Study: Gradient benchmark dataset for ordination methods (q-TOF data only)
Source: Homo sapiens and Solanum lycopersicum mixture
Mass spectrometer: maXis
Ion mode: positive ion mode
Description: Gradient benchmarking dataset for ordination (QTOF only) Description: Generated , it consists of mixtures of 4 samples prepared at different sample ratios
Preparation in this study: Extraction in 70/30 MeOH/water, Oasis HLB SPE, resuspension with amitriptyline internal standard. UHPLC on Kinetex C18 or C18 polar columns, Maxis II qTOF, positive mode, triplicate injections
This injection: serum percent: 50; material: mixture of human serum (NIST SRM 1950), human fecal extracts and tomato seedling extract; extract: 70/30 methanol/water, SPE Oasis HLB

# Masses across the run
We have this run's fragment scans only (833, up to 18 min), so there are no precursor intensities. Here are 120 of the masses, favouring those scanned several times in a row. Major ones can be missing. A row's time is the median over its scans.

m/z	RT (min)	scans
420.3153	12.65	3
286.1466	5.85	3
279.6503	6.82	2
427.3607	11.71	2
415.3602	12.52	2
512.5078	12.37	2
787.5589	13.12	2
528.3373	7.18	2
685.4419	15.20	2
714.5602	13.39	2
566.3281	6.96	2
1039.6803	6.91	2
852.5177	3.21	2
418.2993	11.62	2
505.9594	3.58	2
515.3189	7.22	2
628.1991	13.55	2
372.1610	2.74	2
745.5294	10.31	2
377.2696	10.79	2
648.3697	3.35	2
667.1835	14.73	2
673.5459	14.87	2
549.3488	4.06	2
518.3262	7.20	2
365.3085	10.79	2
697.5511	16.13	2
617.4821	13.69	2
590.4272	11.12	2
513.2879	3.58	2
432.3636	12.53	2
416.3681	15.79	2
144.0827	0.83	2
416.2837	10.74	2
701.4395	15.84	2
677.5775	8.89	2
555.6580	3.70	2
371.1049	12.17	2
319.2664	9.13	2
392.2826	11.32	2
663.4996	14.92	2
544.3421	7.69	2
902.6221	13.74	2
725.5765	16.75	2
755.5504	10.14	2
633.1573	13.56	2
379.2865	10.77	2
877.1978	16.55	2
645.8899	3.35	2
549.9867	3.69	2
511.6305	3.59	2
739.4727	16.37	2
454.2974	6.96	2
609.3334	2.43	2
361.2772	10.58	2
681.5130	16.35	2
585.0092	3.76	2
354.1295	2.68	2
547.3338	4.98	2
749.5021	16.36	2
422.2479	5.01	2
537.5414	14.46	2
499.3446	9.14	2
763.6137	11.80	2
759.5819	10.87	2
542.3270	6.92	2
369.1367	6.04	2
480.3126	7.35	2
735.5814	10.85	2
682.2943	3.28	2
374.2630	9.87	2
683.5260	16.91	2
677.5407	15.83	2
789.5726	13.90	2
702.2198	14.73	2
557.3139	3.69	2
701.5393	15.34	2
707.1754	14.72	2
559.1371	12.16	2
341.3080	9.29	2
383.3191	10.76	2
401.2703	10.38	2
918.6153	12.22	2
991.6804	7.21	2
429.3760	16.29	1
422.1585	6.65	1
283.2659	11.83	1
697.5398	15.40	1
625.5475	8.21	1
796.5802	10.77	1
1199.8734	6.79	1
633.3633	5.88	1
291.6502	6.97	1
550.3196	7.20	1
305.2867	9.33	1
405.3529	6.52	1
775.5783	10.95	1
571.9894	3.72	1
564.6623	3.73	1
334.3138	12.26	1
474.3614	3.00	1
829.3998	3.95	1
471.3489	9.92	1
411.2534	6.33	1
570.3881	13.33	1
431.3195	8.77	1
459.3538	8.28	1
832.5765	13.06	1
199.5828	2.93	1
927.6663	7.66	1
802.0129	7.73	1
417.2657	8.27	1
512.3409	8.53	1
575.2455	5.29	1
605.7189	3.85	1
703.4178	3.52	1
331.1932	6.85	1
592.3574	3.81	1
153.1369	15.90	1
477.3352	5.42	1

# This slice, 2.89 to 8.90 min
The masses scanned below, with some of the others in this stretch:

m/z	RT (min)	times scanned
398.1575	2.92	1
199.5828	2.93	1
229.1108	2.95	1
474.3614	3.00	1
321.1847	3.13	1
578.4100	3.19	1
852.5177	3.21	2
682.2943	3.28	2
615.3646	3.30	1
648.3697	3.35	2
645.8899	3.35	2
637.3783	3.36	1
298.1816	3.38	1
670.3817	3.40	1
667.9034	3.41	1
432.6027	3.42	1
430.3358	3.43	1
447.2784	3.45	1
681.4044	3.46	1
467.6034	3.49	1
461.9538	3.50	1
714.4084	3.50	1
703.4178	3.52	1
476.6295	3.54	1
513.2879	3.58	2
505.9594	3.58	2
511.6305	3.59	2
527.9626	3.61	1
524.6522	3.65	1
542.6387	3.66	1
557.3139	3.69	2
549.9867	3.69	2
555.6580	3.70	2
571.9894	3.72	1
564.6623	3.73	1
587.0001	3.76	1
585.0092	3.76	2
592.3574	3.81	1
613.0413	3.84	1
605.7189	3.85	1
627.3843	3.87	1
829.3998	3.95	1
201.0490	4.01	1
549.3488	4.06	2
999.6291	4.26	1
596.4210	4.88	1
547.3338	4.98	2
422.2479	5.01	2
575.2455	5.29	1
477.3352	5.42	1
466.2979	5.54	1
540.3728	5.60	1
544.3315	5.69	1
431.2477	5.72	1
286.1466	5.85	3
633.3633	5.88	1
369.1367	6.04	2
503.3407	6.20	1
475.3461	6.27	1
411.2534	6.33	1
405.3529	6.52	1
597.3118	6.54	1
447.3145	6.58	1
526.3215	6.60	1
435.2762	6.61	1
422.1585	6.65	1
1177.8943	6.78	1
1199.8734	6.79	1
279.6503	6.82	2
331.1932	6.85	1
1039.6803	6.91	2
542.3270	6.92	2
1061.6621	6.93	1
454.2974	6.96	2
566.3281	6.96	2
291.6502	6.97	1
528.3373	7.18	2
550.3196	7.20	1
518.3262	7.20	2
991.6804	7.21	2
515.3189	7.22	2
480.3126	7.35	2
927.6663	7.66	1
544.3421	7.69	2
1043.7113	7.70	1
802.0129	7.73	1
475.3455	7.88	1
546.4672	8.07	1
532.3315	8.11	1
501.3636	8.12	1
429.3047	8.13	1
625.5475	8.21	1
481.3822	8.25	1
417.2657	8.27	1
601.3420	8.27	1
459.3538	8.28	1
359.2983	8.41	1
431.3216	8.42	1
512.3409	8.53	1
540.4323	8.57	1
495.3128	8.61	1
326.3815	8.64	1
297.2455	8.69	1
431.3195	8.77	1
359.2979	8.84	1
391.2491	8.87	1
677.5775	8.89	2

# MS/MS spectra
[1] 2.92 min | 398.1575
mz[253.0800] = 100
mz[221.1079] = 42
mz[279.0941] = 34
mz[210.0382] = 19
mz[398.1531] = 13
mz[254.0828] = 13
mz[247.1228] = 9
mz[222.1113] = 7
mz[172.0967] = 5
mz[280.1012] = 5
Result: Likely O=C(O)COCCN1CCN(C2=Nc3ccccc3Sc3ccccc32)CC1 (C21H23N3O3S, [M+H]+). (p = 0.73).
Peak formulas, by exact mass: 172.0967 = C8H14NO3+ | 210.0382 = C13H8NS+ | 221.1079 = C15H13N2+ | 247.1228 = C17H15N2+ | 253.0800 = C15H13N2S+ | 280.1012 = C14H18NO3S+ | 398.1531 = C21H24N3O3S+ precursor
Candidates for C21H23N3O3S [M+H]+, with the chance of each: 0.73 O=C(O)COCCN1CCN(C2=Nc3ccccc3Sc3ccccc32)CC1 | 0.27 not listed

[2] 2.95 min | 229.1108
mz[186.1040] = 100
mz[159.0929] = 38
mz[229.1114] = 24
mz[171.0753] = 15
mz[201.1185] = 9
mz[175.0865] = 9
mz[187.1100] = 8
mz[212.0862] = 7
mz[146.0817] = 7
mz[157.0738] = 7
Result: Best ion formula, uncertain: C12H13N4O+. This spectrum alone may not be enough to confirm it.

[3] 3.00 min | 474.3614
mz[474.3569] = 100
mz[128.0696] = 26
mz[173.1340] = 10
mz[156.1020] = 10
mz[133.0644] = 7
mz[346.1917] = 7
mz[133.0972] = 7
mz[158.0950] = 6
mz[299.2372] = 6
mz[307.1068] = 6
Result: The ion is C29H48NO4+. A better scan would help confirm this.

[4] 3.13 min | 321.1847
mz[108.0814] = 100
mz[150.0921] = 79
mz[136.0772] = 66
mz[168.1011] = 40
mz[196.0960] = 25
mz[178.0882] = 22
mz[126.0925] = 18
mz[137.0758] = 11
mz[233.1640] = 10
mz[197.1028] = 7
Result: Ion C17H25N2O4+, likely [M+H]+ of C17H24N2O4; structure open. A better scan would help confirm this. (p = 0.80).
Peak formulas, by exact mass: 108.0814 = C7H10N+ | 150.0921 = C9H12NO+ | 168.1011 = C9H14NO2+ | 196.0960 = C10H14NO3+

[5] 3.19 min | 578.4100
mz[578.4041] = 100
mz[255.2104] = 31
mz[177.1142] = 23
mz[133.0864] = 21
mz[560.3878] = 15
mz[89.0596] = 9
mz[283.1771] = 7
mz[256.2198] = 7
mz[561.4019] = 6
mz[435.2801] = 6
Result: Ion C33H56NO7+, likely [M+H]+ of C33H55NO7; structure open. A better scan would help confirm this. (p = 0.71).
Peak formulas, by exact mass: 255.2104 = C19H27+ | 283.1771 = C15H25NO4+• | 561.4019 = C33H55NO6+• | 578.4041 = C33H56NO7+ precursor
Candidates for C33H55NO7 [M+H]+, with the chance of each: 0.15 Capsicastrine, CC1CCC(C(C)C2C(O)CC3C4CC=C5CC(OC6OC(CO)C(O)C(O)C6O)CCC5(C)C4CCC32C)NC1 | 0.11 CC1CCC2(NC1)OC1CC3C4CCC5CC(OC6OC(CO)C(O)C(O)C6O)CCC5(C)C4CCC3(C)C1C2C | 0.09 CC1CCC2C(C)C3CCC4C(CC5C4CC(O)C4CC(OC6OC(CO)C(O)C(O)C6O)CCC45C)C3CN2C1 | 0.03 CC1CCC(C(C)(O)C2CC3C4CC=C5CC(OC6OC(CO)C(O)C(O)C6O)CCC5(C)C4CCC3(C)C2)NC1 | 0.62 not listed

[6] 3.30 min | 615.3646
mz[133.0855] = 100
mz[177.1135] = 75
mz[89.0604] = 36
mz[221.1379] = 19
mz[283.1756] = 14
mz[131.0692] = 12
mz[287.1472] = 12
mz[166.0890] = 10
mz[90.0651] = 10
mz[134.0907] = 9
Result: Best ion formula, uncertain: C28H55O14+. This spectrum alone may not be enough to confirm it. (p = 0.54).
Peak formulas, by exact mass: 89.0604 = C4H9O2+ | 133.0855 = C6H13O3+ | 221.1379 = C10H21O5+ | 283.1756 = C12H27O7+

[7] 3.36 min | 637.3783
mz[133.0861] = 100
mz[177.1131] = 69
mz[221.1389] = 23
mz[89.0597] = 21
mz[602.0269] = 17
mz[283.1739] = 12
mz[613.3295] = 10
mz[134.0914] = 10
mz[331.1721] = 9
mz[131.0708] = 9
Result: By mass alone: 133.0861 C6H13O3+, 131.0708 C6H11O3+, 89.0597 C4H9O2+. No formula scored well. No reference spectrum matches.

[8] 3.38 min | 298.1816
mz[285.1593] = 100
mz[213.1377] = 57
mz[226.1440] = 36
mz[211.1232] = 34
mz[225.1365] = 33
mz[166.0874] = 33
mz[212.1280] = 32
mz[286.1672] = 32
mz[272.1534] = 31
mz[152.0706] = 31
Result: By mass alone: 152.0706 C8H10NO2+. No formula scored well. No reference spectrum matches.

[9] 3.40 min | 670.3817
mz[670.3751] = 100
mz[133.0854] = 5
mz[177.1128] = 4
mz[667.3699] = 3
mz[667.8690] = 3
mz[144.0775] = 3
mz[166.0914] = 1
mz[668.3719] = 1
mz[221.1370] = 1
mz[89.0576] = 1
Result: Best ion formula, uncertain: C32H57NNaO12+. Another ion of the same compound would help confirm this.

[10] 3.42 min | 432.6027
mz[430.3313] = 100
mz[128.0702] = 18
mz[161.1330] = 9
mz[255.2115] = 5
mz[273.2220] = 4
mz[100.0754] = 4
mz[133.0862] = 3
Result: By mass alone: 161.1330 C12H17+, 128.0702 C6H10NO2+. No formula scored well. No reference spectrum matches.

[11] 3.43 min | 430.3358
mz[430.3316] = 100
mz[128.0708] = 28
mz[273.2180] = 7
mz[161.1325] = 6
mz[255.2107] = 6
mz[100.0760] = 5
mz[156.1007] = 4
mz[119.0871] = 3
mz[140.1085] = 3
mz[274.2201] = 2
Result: Best ion formula, uncertain: C27H44NO3+. A better scan would help confirm this. (p = 0.89).
Peak formulas, by exact mass: 100.0760 = C5H10NO+ | 128.0708 = C6H10NO2+ | 161.1325 = C12H17+ | 255.2107 = C19H27+ | 430.3316 = C27H44NO3+ precursor

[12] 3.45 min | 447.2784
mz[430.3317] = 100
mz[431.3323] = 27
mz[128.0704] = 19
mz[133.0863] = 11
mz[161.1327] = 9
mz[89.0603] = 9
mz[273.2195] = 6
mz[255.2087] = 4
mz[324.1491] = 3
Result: By mass alone: 161.1327 C12H17+, 133.0863 C6H13O3+, 128.0704 C6H10NO2+, 89.0603 C4H9O2+. No formula scored well. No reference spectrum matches.

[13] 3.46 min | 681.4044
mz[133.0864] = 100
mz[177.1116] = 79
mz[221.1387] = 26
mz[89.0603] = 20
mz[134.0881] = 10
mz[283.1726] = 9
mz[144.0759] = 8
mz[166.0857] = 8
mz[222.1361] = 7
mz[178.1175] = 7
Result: By mass alone: 133.0864 C6H13O3+, 89.0603 C4H9O2+. No formula scored well. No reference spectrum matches.

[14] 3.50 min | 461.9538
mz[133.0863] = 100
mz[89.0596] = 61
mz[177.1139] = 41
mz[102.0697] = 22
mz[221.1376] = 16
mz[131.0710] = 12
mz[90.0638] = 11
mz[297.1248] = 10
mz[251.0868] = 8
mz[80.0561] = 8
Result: By mass alone: 133.0863 C6H13O3+, 89.0596 C4H9O2+. No formula scored well. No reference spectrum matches.

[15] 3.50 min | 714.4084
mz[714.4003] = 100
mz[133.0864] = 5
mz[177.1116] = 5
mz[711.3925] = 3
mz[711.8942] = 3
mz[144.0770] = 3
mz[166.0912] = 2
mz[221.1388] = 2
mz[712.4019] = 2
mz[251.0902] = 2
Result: By mass alone: 144.0770 C5H10N3O2+, 133.0864 C6H13O3+. No formula scored well. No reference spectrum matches.

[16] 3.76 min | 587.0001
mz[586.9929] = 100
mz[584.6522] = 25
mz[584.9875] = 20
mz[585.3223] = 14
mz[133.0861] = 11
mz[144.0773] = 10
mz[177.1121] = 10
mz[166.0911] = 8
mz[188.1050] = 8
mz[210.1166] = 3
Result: By mass alone: 144.0773 C5H10N3O2+, 133.0861 C6H13O3+. No formula scored well. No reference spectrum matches.

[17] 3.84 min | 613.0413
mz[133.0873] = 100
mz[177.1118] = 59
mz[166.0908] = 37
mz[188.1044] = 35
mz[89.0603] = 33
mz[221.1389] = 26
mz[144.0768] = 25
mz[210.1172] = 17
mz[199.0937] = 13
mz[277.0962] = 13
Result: By mass alone: 144.0768 C5H10N3O2+, 89.0603 C4H9O2+. No formula scored well. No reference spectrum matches.

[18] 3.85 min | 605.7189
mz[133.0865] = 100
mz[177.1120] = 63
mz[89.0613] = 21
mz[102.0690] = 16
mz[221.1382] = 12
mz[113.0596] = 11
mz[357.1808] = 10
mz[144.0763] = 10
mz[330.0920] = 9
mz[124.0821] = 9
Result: By mass alone: 133.0865 C6H13O3+, 113.0596 C6H9O2+. No formula scored well. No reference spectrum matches.

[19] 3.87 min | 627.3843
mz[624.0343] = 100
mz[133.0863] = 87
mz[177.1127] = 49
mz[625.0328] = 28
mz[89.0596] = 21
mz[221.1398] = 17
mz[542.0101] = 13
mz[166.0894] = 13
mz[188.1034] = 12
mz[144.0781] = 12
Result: By mass alone: 133.0863 C6H13O3+, 89.0596 C4H9O2+. No formula scored well. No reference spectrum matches.

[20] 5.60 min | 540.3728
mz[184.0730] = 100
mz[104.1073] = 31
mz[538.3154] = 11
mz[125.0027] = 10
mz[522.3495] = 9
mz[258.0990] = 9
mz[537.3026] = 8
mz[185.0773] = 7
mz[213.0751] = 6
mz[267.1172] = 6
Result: The ion is C26H55NO8P+. A better scan would help confirm this. (p = 0.93).
Peak formulas, by exact mass: 104.1073 = C5H14NO+ | 184.0730 = C5H15NO4P+ | 213.0751 = C10H13O5+

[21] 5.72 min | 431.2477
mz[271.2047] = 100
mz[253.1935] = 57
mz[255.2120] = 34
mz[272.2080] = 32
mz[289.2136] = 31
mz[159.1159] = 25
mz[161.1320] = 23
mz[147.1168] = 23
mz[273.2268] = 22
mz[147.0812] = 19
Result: Neutral losses: C6H8O6 to 255.2120. By mass alone: 147.1168 C11H15+. No formula scored well. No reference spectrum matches.

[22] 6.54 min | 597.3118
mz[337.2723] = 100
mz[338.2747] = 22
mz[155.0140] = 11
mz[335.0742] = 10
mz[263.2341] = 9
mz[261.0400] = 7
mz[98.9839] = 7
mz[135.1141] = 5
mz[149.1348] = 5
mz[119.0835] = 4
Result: The ion is C27H50O12P+.

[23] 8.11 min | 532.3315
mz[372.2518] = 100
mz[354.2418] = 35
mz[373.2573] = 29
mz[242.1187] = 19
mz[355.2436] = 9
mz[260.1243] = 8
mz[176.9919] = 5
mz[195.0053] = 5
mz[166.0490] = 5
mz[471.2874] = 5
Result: Best ion formula, uncertain: C28H47NNaO7+. A better scan would help confirm this. (p = 0.74).
Peak formulas, by exact mass: 166.0490 = C8H8NO3+ | 242.1187 = C15H16NO2+ | 372.2518 = C21H35NNaO3+

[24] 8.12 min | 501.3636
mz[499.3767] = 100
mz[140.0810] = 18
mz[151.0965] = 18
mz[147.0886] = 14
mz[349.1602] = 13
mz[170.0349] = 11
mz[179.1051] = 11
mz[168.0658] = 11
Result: By mass alone: 168.0658 C8H10NO3+, 151.0965 C6H15O4+. No formula scored well. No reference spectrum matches.

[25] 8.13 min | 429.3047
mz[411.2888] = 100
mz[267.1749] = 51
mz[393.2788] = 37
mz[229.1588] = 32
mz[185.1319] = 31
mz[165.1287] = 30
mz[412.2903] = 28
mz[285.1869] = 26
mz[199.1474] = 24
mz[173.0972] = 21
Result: Ion C27H41O4+, likely [M+H]+ of C27H40O4; structure open. (p = 0.88).
Peak formulas, by exact mass: 185.1319 = C14H17+ | 199.1474 = C15H19+ | 229.1588 = C16H21O+ | 267.1749 = C19H23O+ | 393.2788 = C27H37O2+ (2 H2O lost) | 411.2888 = C27H39O3+ (H2O lost)

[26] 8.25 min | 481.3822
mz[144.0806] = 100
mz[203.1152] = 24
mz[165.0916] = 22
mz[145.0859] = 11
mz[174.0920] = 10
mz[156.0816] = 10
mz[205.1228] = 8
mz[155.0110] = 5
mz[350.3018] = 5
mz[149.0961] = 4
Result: Best ion formula, uncertain: C31H49N2O2+. (p = 0.72).
Peak formulas, by exact mass: 144.0806 = C10H10N+ | 149.0961 = C10H13O+ | 156.0816 = C11H10N+ | 165.0916 = C10H13O2+ | 174.0920 = C11H12NO+ | 205.1228 = C13H17O2+

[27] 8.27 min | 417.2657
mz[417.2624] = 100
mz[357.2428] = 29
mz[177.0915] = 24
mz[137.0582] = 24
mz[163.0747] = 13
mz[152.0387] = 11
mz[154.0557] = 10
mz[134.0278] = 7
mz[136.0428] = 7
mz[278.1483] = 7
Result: Best ion formula, uncertain: C23H38NaO5+. A better scan would help confirm this. (p = 0.88).
Peak formulas, by exact mass: 137.0582 = C6H10NaO2+ | 163.0747 = C10H11O2+ | 177.0915 = C11H13O2+ | 357.2428 = C23H33O3+ | 417.2624 = C23H38NaO5+ precursor

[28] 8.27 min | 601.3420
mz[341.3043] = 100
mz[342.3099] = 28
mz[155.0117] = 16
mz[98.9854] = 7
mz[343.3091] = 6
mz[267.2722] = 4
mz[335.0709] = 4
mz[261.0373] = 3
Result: Likely the lipid LPI 18:0 (C27H53O12P, [M+H]+). A better scan would help confirm this. (p = 0.71).
Peak formulas, by exact mass: 341.3043 = C21H41O3+

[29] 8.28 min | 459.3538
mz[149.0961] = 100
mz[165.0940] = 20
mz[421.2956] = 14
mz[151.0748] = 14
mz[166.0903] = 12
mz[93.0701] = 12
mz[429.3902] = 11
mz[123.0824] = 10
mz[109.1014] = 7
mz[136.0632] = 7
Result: By mass alone: 149.0961 C10H13O+, 109.1014 C8H13+, 93.0701 C7H9+. Candidate ion formulas, none certain: C26H51O4S+ 0.09. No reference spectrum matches.

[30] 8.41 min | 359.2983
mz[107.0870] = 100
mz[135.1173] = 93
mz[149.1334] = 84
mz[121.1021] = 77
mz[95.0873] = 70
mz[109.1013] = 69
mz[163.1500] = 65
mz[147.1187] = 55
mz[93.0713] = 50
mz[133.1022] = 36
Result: By mass alone: 135.1173 C10H15+, 109.1013 C8H13+. No formula scored well. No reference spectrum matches.

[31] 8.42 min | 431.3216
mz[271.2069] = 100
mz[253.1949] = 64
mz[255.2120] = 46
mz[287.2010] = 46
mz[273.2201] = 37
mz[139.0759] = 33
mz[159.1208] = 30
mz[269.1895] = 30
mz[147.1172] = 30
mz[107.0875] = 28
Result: Ion C27H43O4+, likely [M+H]+ of C27H42O4; structure open.

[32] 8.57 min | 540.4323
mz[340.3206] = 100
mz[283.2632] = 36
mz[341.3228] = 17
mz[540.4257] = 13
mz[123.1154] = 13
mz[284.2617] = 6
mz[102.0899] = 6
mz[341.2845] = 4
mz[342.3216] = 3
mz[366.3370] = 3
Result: Ion C31H58NO6+, likely [M+H]+ of C31H57NO6; structure open. (p = 0.81). Class: Fatty Acyls.
Peak formulas, by exact mass: 283.2632 = C18H35O2+ | 340.3206 = C21H42NO2+ | 540.4257 = C31H58NO6+ precursor
Candidates for C31H57NO6 [M+H]+, with the chance of each: 0.23 CCCCCCCCCCCCCCCC(=O)OCCN1C(C)(C)CC(OC(=O)CCC(=O)O)CC1(C)C (in silico) | 0.77 not listed

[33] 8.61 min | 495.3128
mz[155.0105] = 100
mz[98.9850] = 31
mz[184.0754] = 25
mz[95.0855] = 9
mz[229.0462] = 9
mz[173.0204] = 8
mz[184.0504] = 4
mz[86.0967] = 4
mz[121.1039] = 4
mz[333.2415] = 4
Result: Ion C24H48O8P+, likely [M+H]+ of C24H47O8P; structure open. (p = 0.93). Class: Glycerophospholipids. A better scan would help confirm this.
Peak formulas, by exact mass: 95.0855 = C7H11+ | 98.9850 = H4O4P+ | 155.0105 = C3H8O5P+ | 173.0204 = C3H10O6P+

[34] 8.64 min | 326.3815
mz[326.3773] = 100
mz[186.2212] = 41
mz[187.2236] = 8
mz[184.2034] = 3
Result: [M]+ of C22H48N; probably Didecyl-dimethylammonium, CCCCCCCCCC[N+](C)(C)CCCCCCCCCC or a near isomer. A better scan would help confirm this. (p = 0.76).
Peak formulas, by exact mass: 186.2212 = C12H28N+ | 326.3773 = C22H48N+ precursor

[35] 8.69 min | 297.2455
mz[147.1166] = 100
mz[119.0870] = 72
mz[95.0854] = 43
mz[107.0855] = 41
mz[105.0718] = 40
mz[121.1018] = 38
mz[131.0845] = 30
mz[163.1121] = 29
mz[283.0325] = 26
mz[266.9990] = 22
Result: Best ion formula, uncertain: C18H33O3+. A better scan would help confirm this.

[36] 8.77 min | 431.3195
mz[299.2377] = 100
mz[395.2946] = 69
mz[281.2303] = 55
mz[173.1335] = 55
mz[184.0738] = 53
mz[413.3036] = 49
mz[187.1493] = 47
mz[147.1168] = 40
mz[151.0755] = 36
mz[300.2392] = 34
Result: Neutral losses: 2 H2O to 395.2946. By mass alone: 151.0755 C9H11O2+, 147.1168 C11H15+. No formula scored well. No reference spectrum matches.

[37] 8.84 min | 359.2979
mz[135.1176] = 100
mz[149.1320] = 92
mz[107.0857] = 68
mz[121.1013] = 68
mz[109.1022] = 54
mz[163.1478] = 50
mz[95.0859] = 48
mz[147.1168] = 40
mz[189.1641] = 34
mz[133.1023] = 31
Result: [M+H-H2O]+ of C24H40O3; a weak lead is Lithocholic acid, CC(CCC(=O)O)C1CCC2C3CCC4CC(O)CCC4(C)C3CCC12C or something close to it. (p = 0.54).
Peak formulas, by exact mass: 95.0859 = C7H11+ | 107.0857 = C8H11+ | 109.1022 = C8H13+ | 121.1013 = C9H13+ | 135.1176 = C10H15+ | 147.1168 = C11H15+ | 149.1320 = C11H17+ | 163.1478 = C12H19+ | 189.1641 = C14H21+
Candidates for C24H40O3 [M+H-H2O]+, with the chance of each: 0.48 Lithocholic acid, CC(CCC(=O)O)C1CCC2C3CCC4CC(O)CCC4(C)C3CCC12C | 0.04 CC(CCC(=O)O)C1CCC2C3CCC4CCCC(O)C4(C)C3CCC12C | 0.03 CC(CCC1CCC2C3CCC4CC(O)CCC4(C)C3CCC12C)C(=O)O | 0.45 not listed

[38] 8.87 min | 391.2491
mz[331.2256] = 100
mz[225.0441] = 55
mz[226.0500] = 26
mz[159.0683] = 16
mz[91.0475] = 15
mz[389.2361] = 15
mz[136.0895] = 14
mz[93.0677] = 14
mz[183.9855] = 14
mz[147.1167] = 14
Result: Neutral losses: C2H4O2 to 331.2256. By mass alone: 147.1167 C11H15+. No formula scored well. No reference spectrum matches.

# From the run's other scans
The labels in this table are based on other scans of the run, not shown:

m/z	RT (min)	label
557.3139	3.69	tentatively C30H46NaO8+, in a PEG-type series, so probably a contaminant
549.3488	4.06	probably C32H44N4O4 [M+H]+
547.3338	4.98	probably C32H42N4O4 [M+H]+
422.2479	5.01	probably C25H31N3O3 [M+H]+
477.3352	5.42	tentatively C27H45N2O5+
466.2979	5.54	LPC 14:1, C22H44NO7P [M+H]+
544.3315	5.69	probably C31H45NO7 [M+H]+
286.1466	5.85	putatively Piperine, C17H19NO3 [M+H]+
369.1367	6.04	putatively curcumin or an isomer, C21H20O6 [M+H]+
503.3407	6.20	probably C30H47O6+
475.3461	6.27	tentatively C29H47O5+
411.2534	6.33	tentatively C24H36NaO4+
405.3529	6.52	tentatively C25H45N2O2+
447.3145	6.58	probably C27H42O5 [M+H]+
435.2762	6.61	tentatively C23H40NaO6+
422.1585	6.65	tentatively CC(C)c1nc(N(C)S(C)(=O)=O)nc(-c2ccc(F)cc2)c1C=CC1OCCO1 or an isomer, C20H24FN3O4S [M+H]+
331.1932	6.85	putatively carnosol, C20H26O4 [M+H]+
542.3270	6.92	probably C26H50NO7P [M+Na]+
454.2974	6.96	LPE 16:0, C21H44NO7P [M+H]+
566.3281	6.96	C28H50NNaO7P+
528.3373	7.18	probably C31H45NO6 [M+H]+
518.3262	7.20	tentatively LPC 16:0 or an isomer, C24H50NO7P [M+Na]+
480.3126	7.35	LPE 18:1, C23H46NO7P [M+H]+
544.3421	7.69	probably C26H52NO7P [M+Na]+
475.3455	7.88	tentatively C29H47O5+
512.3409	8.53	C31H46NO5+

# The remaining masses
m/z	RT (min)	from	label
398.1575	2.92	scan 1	likely O=C(O)COCCN1CCN(C2=Nc3ccccc3Sc3ccccc32)CC1, C21H23N3O3S [M+H]+
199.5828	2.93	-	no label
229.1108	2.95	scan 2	tentatively C12H13N4O+
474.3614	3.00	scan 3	probably C29H48NO4+
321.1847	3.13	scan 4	probably C17H24N2O4 [M+H]+
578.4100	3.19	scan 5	probably C33H55NO7 [M+H]+
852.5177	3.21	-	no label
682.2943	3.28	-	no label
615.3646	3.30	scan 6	tentatively C28H55O14+, in a PEG-type series, so probably a contaminant
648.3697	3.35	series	likely an ethoxylated polymer, one of a series with steps of C2H4O
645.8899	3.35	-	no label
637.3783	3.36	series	likely an ethoxylated polymer, one of a series with steps of C2H4O
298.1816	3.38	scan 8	no label
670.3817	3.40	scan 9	tentatively C32H57NNaO12+, in a PEG-type series, so probably a contaminant
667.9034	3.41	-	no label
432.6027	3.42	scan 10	no label
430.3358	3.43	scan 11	tentatively C27H44NO3+
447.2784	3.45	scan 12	no label
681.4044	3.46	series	likely an ethoxylated polymer, one of a series with steps of C2H4O
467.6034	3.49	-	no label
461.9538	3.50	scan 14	no label
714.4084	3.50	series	likely an ethoxylated polymer, one of a series with steps of C2H4O
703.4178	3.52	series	likely an ethoxylated polymer, one of a series with steps of C2H4O
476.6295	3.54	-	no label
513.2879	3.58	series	likely an ethoxylated polymer, one of a series with steps of C2H4O
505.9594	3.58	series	likely an ethoxylated polymer, one of a series with steps of C2H4O
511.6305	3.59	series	likely an ethoxylated polymer, one of a series with steps of C2H4O
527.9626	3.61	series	likely an ethoxylated polymer, one of a series with steps of C2H4O
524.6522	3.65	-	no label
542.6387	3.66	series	likely an ethoxylated polymer, one of a series with steps of C2H4O
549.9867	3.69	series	likely an ethoxylated polymer, one of a series with steps of C2H4O
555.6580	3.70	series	likely an ethoxylated polymer, one of a series with steps of C2H4O
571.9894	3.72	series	likely an ethoxylated polymer, one of a series with steps of C2H4O
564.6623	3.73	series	likely an ethoxylated polymer, one of a series with steps of C2H4O
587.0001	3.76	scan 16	no label
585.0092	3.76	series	likely an ethoxylated polymer, one of a series with steps of C2H4O
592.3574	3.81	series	likely an ethoxylated polymer, one of a series with steps of C2H4O
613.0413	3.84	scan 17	no label
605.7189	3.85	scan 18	no label
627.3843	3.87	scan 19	no label
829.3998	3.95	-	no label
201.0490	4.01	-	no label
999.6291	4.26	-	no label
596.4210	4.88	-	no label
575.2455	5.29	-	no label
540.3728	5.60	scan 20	probably C26H55NO8P+
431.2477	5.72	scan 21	no label
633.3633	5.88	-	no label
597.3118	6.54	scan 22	probably C27H50O12P+
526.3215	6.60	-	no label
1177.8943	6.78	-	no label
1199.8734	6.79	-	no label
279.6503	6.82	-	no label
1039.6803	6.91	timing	probably [2M+H]+ of the molecule that gives 542.3270 (C26H50NO7P)
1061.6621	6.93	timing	probably [2M+Na]+ of the molecule that gives 542.3270 (C26H50NO7P)
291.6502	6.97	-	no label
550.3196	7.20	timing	probably [M+Na]+ of the molecule that gives 528.3373 (C31H45NO6)
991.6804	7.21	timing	probably [2M+H]+ of the molecule that gives 518.3262 (tentatively LPC 16:0 or an isomer)
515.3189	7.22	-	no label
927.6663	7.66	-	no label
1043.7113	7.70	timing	probably [2M+H]+ of the molecule that gives 544.3421 (C26H52NO7P)
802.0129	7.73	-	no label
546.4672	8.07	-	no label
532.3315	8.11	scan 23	tentatively C28H47NNaO7+
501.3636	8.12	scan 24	no label
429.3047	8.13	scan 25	probably C27H40O4 [M+H]+
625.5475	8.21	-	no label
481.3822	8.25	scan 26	tentatively C31H49N2O2+
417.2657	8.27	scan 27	tentatively C23H38NaO5+
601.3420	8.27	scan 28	likely LPI 18:0, C27H53O12P [M+H]+
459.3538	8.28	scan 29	no label
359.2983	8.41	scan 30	no label
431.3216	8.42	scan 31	probably C27H42O4 [M+H]+
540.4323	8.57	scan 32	probably C31H57NO6 [M+H]+
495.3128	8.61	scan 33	probably C24H47O8P [M+H]+
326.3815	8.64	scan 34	likely Didecyl-dimethylammonium or an isomer, C22H48N [M]+, usually a lab contaminant
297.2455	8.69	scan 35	tentatively C18H33O3+
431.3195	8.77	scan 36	no label
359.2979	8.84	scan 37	tentatively Lithocholic acid or an isomer, C24H40O3 [M+H-H2O]+
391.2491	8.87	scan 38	no label
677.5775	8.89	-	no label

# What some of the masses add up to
- At 6.92 min, 3 masses probably come from one molecule, C26H50NO7P: 542.3270 [M+Na]+, 1039.6803 [2M+H]+ and 1061.6621 [2M+Na]+.
- At 7.18 min, 2 masses probably come from one molecule, C31H45NO6: 528.3373 [M+H]+ and 550.3196 [M+Na]+.
- At 7.20 min, 2 masses probably come from one molecule, tentatively LPC 16:0 or an isomer (C24H50NO7P): 518.3262 [M+Na]+ and 991.6804 [2M+H]+.
- At 7.69 min, 2 masses probably come from one molecule, C26H52NO7P: 544.3421 [M+Na]+ and 1043.7113 [2M+H]+.